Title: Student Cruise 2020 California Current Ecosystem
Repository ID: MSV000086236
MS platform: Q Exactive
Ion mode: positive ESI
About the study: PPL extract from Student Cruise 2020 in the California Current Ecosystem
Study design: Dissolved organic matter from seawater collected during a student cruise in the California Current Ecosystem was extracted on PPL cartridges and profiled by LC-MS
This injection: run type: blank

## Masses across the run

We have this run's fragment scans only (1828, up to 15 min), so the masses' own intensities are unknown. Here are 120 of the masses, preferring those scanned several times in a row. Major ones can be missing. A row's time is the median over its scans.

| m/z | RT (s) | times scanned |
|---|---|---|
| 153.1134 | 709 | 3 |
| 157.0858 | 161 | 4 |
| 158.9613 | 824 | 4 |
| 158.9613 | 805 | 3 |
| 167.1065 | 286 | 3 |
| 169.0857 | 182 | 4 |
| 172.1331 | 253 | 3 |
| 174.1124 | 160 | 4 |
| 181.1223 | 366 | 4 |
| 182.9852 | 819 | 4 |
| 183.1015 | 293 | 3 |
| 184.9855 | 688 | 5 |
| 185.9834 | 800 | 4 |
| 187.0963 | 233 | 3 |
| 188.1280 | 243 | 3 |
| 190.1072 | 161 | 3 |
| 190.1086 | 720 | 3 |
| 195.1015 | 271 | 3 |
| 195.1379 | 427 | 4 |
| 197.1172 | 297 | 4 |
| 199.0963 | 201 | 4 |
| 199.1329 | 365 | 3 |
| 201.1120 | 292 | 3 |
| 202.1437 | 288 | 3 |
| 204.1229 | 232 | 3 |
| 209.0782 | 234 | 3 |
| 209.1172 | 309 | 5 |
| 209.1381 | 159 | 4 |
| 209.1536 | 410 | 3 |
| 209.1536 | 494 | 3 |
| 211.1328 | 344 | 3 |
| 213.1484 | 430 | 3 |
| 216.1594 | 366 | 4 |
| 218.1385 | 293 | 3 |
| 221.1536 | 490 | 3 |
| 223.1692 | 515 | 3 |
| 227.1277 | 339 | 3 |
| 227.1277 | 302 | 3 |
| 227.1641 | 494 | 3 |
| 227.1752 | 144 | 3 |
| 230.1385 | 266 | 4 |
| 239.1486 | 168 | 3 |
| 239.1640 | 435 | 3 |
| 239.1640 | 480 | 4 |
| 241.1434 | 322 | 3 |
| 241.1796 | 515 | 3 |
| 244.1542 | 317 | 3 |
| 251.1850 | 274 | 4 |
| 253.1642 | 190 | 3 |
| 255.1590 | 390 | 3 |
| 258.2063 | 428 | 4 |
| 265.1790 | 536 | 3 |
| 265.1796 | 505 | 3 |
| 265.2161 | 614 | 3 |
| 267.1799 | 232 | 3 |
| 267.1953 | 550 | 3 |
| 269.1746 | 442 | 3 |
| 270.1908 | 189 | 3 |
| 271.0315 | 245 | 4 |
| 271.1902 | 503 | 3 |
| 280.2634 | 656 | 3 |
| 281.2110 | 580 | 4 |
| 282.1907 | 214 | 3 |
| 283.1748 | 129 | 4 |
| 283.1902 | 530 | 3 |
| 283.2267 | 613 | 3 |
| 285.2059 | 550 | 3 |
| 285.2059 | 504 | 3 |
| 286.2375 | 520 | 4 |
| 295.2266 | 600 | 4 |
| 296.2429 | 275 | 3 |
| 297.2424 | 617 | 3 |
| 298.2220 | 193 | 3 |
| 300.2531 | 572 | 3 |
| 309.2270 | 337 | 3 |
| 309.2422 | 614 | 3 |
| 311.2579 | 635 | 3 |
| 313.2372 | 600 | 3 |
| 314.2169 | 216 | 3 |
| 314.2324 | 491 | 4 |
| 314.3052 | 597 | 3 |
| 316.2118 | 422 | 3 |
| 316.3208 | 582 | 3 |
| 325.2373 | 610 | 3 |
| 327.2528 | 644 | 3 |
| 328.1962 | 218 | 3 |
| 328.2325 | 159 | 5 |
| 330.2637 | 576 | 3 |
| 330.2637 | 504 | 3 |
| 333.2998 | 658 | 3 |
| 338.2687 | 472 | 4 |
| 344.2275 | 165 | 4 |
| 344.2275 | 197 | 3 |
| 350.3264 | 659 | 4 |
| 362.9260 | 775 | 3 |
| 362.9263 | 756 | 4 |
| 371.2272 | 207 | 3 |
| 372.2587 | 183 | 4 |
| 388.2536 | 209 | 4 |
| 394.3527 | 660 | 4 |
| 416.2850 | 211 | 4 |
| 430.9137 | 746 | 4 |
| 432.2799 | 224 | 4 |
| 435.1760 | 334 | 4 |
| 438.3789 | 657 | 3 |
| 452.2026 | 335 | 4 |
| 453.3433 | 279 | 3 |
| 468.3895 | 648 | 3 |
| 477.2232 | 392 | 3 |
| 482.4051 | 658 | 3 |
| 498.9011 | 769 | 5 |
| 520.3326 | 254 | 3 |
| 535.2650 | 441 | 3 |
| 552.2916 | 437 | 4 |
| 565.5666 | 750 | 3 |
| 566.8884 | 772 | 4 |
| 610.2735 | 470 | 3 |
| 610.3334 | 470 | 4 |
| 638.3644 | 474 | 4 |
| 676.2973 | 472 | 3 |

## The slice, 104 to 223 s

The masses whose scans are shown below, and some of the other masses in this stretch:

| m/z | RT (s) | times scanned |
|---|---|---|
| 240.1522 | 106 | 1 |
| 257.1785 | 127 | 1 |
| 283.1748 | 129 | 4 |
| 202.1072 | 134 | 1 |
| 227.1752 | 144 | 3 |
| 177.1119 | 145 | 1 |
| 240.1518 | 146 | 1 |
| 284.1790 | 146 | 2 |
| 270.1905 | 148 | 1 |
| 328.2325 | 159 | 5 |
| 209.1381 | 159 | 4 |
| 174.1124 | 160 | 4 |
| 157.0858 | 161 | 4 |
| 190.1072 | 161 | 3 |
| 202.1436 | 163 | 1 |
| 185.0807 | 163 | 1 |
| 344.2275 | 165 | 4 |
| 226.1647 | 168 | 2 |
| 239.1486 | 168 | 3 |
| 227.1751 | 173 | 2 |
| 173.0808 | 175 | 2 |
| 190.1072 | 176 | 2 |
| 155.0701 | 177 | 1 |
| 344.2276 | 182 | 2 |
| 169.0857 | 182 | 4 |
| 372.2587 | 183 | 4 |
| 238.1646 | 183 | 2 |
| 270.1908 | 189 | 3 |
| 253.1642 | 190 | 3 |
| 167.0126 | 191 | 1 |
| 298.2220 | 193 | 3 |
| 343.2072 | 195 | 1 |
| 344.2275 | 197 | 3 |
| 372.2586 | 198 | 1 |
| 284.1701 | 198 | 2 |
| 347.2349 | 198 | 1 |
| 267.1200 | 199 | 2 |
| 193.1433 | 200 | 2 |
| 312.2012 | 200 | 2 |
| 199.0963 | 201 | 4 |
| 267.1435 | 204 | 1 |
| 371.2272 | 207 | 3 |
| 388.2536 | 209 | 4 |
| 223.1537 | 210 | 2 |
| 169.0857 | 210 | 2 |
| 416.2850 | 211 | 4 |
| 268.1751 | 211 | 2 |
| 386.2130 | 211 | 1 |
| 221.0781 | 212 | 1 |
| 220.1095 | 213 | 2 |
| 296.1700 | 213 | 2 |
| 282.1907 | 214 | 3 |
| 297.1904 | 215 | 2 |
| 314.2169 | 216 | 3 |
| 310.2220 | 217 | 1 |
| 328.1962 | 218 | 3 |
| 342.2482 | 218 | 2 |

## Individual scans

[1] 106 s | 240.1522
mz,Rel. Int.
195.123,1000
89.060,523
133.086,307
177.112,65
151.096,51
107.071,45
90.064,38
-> [M+H]+ of C10H22O6; best candidate, uncertain: pentaethylene glycol, OCCOCCOCCOCCOCCO. The selected precursor is its M+1 isotope peak.

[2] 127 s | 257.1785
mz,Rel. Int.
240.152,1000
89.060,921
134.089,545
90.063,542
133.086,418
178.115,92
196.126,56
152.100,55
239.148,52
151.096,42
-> Tentative composition C10H26NO6+. The selected precursor is its M+1 isotope peak.

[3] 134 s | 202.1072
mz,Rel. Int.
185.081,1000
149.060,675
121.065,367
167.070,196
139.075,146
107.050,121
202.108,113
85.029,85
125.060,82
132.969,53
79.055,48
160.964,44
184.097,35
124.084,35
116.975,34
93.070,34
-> Ion C9H16NO4+, likely [M+NH4]+ of C9H12O4; structure open.
Possible structures for C9H12O4 [M+NH4]+ (probability):
  O=C1CCC(CC2CCC(=O)O2)O1 (in silico), p=0.16
  2-methylidene-4-(5-oxooxolan-2-yl)butanoic acid, C=C(CCC1CCC(=O)O1)C(=O)O, p=0.03
  something else, p=0.81
Annotated peaks:
  79.055: C6H7+
  85.029: C4H5O2+
  107.050: C7H7O+
  121.065: C8H9O+
  125.060: C7H9O2+ (loss of C2H7NO2)
  139.075: C8H11O2+ (loss of CH5NO2)
  149.060: C9H9O2+ (loss of 2 H2O + NH3)
  167.070: C9H11O3+ (loss of H2O + NH3)
  185.081: C9H13O4+ (loss of NH3)
  202.108: precursor

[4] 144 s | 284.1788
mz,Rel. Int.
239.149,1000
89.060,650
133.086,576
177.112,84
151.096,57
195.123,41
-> No formula scored well. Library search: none.

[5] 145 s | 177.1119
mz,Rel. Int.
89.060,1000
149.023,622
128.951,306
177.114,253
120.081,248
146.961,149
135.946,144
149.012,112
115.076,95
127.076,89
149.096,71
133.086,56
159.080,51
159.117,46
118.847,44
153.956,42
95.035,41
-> The ion at 89.060 would be the monomer if this is a proton-bound dimer. Fragments with one fitting formula: 133.086 C6H13O3+, 120.081 C8H10N+, 115.076 C6H11O2+, 89.060 C4H9O2+. Commonly read as 120.081 (phenylalanine immonium), 89.060 (polyethylene glycol unit), though other structures fit. No formula scored well. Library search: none.

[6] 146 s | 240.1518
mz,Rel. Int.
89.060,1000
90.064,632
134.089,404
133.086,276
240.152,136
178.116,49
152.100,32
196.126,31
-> [M+H]+ of C10H22O6, probably pentaethylene glycol, OCCOCCOCCOCCOCCO. The selected precursor is its M+1 isotope peak.

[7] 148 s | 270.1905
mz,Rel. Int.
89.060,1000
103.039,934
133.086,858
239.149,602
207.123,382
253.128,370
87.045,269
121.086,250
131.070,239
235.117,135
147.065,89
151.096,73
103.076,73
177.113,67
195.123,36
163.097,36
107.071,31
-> Neutral losses: CH5N to 239.149. No formula scored well. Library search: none.

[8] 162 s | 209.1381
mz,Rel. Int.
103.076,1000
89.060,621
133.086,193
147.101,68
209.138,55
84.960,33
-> [M+H]+ of C9H20O5, probably COCCOCCOCCOCCO. Class: Organooxygen compounds.
Possible structures for C9H20O5 [M+H]+ (probability):
  COCCOCCOCCOCCO, p=0.82
  something else, p=0.18
Annotated peaks:
  89.060: C4H9O2+
  103.076: C5H11O2+ from *CCOCCOC
  133.086: C6H13O3+ (loss of C3H8O2)
  147.101: C7H15O3+ from *CCOCCOCCOC
  209.138: precursor

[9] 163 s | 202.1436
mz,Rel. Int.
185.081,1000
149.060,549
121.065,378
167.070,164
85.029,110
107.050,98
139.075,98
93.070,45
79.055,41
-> Tentative composition C10H20NO3+. Much of the strong signal is not assigned to this ion.

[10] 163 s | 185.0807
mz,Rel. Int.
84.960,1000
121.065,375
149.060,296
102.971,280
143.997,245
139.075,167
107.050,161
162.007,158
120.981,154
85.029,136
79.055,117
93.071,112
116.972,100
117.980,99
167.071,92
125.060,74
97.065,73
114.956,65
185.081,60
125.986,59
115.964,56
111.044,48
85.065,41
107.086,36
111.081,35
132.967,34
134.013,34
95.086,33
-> Ion formula C9H13O4+; adduct and structure open. Much of the strong signal is not assigned to this ion.

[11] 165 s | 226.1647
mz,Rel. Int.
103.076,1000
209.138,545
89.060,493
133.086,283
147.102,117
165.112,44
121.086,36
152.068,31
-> [M+NH4]+ of C9H20O5, probably COCCOCCOCCOCCO.
Possible structures for C9H20O5 [M+NH4]+ (probability):
  COCCOCCOCCOCCO, p=0.81
  something else, p=0.19
Annotated peaks:
  89.060: C4H9O2+
  103.076: C5H11O2+ from *CCOCCOC
  133.086: C6H13O3+
  147.102: C7H15O3+ from *CCOCCOCCOC
  165.112: C7H17O4+ (loss of C2H7NO)
  209.138: C9H21O5+ (loss of NH3)

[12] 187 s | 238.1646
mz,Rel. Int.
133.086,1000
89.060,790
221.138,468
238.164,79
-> [M+NH4]+ of C10H20O5, probably 15-Crown-5, C1COCCOCCOCCOCCO1.
Possible structures for C10H20O5 [M+NH4]+ (probability):
  15-Crown-5, C1COCCOCCOCCOCCO1, p=0.72
  something else, p=0.28
Annotated peaks:
  89.060: C4H9O2+
  133.086: C6H13O3+
  221.138: C10H21O5+ (loss of NH3)
  238.164: precursor

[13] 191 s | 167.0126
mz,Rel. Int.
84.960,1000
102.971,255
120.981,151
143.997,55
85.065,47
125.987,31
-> Likely inorganic or metal-containing ion.

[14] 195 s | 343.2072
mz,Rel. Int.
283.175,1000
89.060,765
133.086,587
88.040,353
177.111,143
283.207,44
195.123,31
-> [M+NH4]+ of C13H27NO8; best candidate, uncertain: NC(=O)OCCOCCOCCOCCOCCOCCO. Class: Carboxylic acids and derivatives.
Possible structures for C13H27NO8 [M+NH4]+ (probability):
  NC(=O)OCCOCCOCCOCCOCCOCCO, p=0.62
  something else, p=0.38
Annotated peaks:
  88.040: C3H6NO2+
  89.060: C4H9O2+
  133.086: C6H13O3+
  283.175: C12H27O7+ (loss of CH4N2O)

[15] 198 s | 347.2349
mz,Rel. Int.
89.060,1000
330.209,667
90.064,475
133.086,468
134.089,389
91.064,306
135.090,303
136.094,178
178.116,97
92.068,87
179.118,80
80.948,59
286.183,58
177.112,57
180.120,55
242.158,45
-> Neutral losses: NH3 to 330.209. Fragments with one fitting formula: 133.086 C6H13O3+, 89.060 C4H9O2+. Commonly read as 133.086 (polyethylene glycol unit), 89.060 (polyethylene glycol unit), though other structures fit. No formula scored well. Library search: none.

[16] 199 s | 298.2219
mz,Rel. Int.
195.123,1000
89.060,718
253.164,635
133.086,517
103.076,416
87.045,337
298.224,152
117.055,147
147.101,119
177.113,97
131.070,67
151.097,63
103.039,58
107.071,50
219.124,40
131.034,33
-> Tentative composition C13H32NO6+.
Annotated peaks:
  87.045: C4H7O2+
  89.060: C4H9O2+
  103.039: C4H7O3+
  103.076: C5H11O2+
  107.071: C4H11O3+
  117.055: C5H9O3+
  131.070: C6H11O3+
  133.086: C6H13O3+
  147.101: C7H15O3+
  151.097: C6H15O4+
  195.123: C8H19O5+
  253.164: C11H25O6+ (loss of C2H7N)
  298.224: precursor

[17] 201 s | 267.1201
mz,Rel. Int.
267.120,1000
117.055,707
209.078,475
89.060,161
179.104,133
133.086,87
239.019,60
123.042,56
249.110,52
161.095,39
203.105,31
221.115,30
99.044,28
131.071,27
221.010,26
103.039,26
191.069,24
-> Ion C12H20NaO5+, likely [M+Na]+ of C12H20O5; structure open. This scan alone may not settle the call.
Annotated peaks:
  89.060: C4H9O2+
  117.055: C5H9O3+
  123.042: C5H8NaO2+
  133.086: C6H13O3+
  161.095: C9H14NaO+
  179.104: C9H16NaO2+ (loss of C3H4O3)
  203.105: C11H16NaO2+ (loss of CH2O2 + H2O)
  209.078: C9H14NaO4+ (loss of C3H6O)
  221.115: C11H18NaO3+ (loss of CH2O2)
  249.110: C12H18NaO4+ (loss of H2O)
  267.120: precursor

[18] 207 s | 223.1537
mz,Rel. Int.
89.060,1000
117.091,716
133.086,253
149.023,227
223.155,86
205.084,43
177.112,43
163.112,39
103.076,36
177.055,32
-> [M+H]+ of C10H22O5; best candidate, uncertain: 3,6,9,12-Tetraoxatetradecan-1-ol, CCOCCOCCOCCOCCO. Class: Organooxygen compounds.
Possible structures for C10H22O5 [M+H]+ (probability):
  3,6,9,12-Tetraoxatetradecan-1-ol, CCOCCOCCOCCOCCO, p=0.56
  something else, p=0.44
Annotated peaks:
  89.060: C4H9O2+
  117.091: C6H13O2+
  133.086: C6H13O3+ (loss of C4H10O2)
  223.155: precursor

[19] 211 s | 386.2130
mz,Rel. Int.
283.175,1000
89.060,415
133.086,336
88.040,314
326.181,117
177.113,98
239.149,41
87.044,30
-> Fragments with one fitting formula: 133.086 C6H13O3+, 89.060 C4H9O2+, 88.040 C3H6NO2+. Commonly read as 133.086 (polyethylene glycol unit), 89.060 (polyethylene glycol unit), though other structures fit. No formula scored well. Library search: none.

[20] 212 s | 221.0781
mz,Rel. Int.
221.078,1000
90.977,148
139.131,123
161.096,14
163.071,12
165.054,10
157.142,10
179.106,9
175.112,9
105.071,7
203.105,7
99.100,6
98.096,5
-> Ion formula C10H14NaO4+; adduct and structure open. Another ion of the same compound would help confirm this.

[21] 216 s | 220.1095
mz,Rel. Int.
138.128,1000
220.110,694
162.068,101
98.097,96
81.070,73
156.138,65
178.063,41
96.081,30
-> Fragments with one fitting formula: 138.128 C9H16N+, 98.097 C6H12N+, 81.070 C6H9+. Candidate ion formulas, none certain: C9H19NO3P+ 0.17. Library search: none.

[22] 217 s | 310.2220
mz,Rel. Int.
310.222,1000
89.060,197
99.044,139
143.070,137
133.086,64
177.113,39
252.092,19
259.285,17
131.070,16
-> Candidate ion formulas, none certain: C14H32NO6+ 0.82. Assuming C14H32NO6+: fragment formulas: 177.113 C8H17O4+, 143.070 C7H11O3+, 133.086 C6H13O3+, 131.070 C6H11O3+, 99.044 C5H7O2+, 89.060 C4H9O2+. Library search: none.

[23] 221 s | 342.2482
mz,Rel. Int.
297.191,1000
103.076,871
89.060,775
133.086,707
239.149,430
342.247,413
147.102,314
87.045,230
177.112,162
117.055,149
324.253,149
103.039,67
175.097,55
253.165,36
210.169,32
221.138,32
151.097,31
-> Ion C15H36NO7+, likely [M+NH4]+ of C15H32O7; structure open.
Annotated peaks:
  87.045: C4H7O2+
  89.060: C4H9O2+
  103.039: C4H7O3+
  103.076: C5H11O2+
  117.055: C5H9O3+
  133.086: C6H13O3+
  147.102: C7H15O3+
  175.097: C8H15O4+
  177.112: C8H17O4+
  239.149: C10H23O6+
  297.191: C13H29O7+ (loss of C2H7N)
  342.247: precursor

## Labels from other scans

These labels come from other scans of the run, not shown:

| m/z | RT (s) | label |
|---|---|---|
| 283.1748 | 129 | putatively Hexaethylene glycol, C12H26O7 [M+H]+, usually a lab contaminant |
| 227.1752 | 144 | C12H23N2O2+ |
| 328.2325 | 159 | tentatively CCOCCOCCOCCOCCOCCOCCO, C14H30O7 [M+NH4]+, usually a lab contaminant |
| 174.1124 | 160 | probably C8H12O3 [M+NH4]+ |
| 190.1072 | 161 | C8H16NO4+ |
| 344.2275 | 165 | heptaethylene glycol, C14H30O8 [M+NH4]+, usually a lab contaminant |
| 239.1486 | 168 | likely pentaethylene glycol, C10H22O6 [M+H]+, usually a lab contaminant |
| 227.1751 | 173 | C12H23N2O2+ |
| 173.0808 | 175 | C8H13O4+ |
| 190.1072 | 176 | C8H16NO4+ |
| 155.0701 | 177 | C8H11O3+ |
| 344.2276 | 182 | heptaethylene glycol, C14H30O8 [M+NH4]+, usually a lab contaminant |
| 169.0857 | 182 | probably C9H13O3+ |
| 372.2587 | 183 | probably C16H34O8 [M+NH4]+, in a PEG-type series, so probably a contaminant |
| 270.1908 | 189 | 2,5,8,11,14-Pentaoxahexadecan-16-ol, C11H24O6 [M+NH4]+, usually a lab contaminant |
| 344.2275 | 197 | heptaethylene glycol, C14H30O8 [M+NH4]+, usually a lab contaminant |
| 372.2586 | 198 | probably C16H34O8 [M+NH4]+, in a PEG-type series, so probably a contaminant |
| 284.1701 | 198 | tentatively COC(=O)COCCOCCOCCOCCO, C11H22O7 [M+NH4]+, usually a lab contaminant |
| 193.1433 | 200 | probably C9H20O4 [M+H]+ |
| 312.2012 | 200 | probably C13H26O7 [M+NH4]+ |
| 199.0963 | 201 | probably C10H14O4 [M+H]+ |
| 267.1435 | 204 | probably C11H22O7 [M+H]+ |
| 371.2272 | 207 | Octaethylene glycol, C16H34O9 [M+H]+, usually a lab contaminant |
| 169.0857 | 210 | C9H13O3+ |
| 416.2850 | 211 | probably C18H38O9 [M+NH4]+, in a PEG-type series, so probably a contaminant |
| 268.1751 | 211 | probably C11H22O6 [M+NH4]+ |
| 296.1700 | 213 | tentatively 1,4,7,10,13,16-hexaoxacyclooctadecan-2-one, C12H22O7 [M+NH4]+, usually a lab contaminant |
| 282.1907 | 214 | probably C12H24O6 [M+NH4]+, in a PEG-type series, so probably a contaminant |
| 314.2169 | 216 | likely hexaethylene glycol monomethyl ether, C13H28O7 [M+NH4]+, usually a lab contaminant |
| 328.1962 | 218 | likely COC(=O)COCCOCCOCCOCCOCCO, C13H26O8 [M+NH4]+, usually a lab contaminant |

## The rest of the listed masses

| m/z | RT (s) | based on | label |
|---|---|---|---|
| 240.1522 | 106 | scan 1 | perhaps an isotope peak of C10H23O6+ |
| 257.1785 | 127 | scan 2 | perhaps an isotope peak of C10H26NO6+ |
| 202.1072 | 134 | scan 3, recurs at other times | probably C9H12O4 [M+NH4]+ (perhaps background, or a peak's tail) |
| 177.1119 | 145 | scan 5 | unlabelled |
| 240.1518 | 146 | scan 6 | perhaps an isotope peak of C10H23O6+ |
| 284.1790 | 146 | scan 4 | unlabelled |
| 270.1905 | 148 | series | likely an ethoxylated polymer, in a series with steps of C2H4O |
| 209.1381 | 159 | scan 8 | likely COCCOCCOCCOCCO, C9H20O5 [M+H]+, usually a lab contaminant |
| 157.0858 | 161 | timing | probably [M+H]+ of the molecule that gives 174.1124 (C8H12O3) |
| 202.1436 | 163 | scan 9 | tentatively C10H20NO3+ (the spectrum may be mixed) |
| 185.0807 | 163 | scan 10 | probably C9H13O4+ (the spectrum may be mixed) |
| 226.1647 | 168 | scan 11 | likely COCCOCCOCCOCCO, C9H20O5 [M+NH4]+, usually a lab contaminant |
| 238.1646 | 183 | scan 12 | likely 15-Crown-5, C10H20O5 [M+NH4]+, usually a lab contaminant |
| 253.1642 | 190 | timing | probably [M+H]+ of the molecule that gives 270.1908 (2,5,8,11,14-Pentaoxahexadecan-16-ol), usually a lab contaminant |
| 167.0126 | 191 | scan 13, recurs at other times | probably an inorganic or metal-containing ion (perhaps background, or a peak's tail) |
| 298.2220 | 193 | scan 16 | tentatively C13H32NO6+ |
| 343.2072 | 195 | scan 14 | tentatively NC(=O)OCCOCCOCCOCCOCCOCCO, C13H27NO8 [M+NH4]+, usually a lab contaminant |
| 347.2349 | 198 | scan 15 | unlabelled |
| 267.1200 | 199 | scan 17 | probably C12H20O5 [M+Na]+ |
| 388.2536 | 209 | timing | probably [M+NH4]+ of the molecule that gives 371.2272 (Octaethylene glycol), usually a lab contaminant |
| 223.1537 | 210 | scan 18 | tentatively 3,6,9,12-Tetraoxatetradecan-1-ol, C10H22O5 [M+H]+, usually a lab contaminant |
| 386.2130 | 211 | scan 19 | unlabelled |
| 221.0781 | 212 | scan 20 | probably C10H14NaO4+ |
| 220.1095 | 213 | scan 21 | unlabelled |
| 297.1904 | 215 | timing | probably [M+H]+ of the molecule that gives 314.2169 (likely hexaethylene glycol monomethyl ether), usually a lab contaminant |
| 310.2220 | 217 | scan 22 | unlabelled |
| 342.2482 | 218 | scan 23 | probably C15H32O7 [M+NH4]+ |

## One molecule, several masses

- At 160 s, 2 masses probably come from one molecule, C8H12O3: 174.1124 [M+NH4]+ and 157.0858 [M+H]+.
- At 189 s, 2 masses probably come from one molecule, 2,5,8,11,14-Pentaoxahexadecan-16-ol (C11H24O6), usually a lab contaminant: 270.1908 [M+NH4]+ and 253.1642 [M+H]+.
- At 207 s, 2 masses probably come from one molecule, Octaethylene glycol (C16H34O9), usually a lab contaminant: 371.2272 [M+H]+ and 388.2536 [M+NH4]+.
- At 216 s, 2 masses probably come from one molecule, likely hexaethylene glycol monomethyl ether (C13H28O7), usually a lab contaminant: 314.2169 [M+NH4]+ and 297.1904 [M+H]+.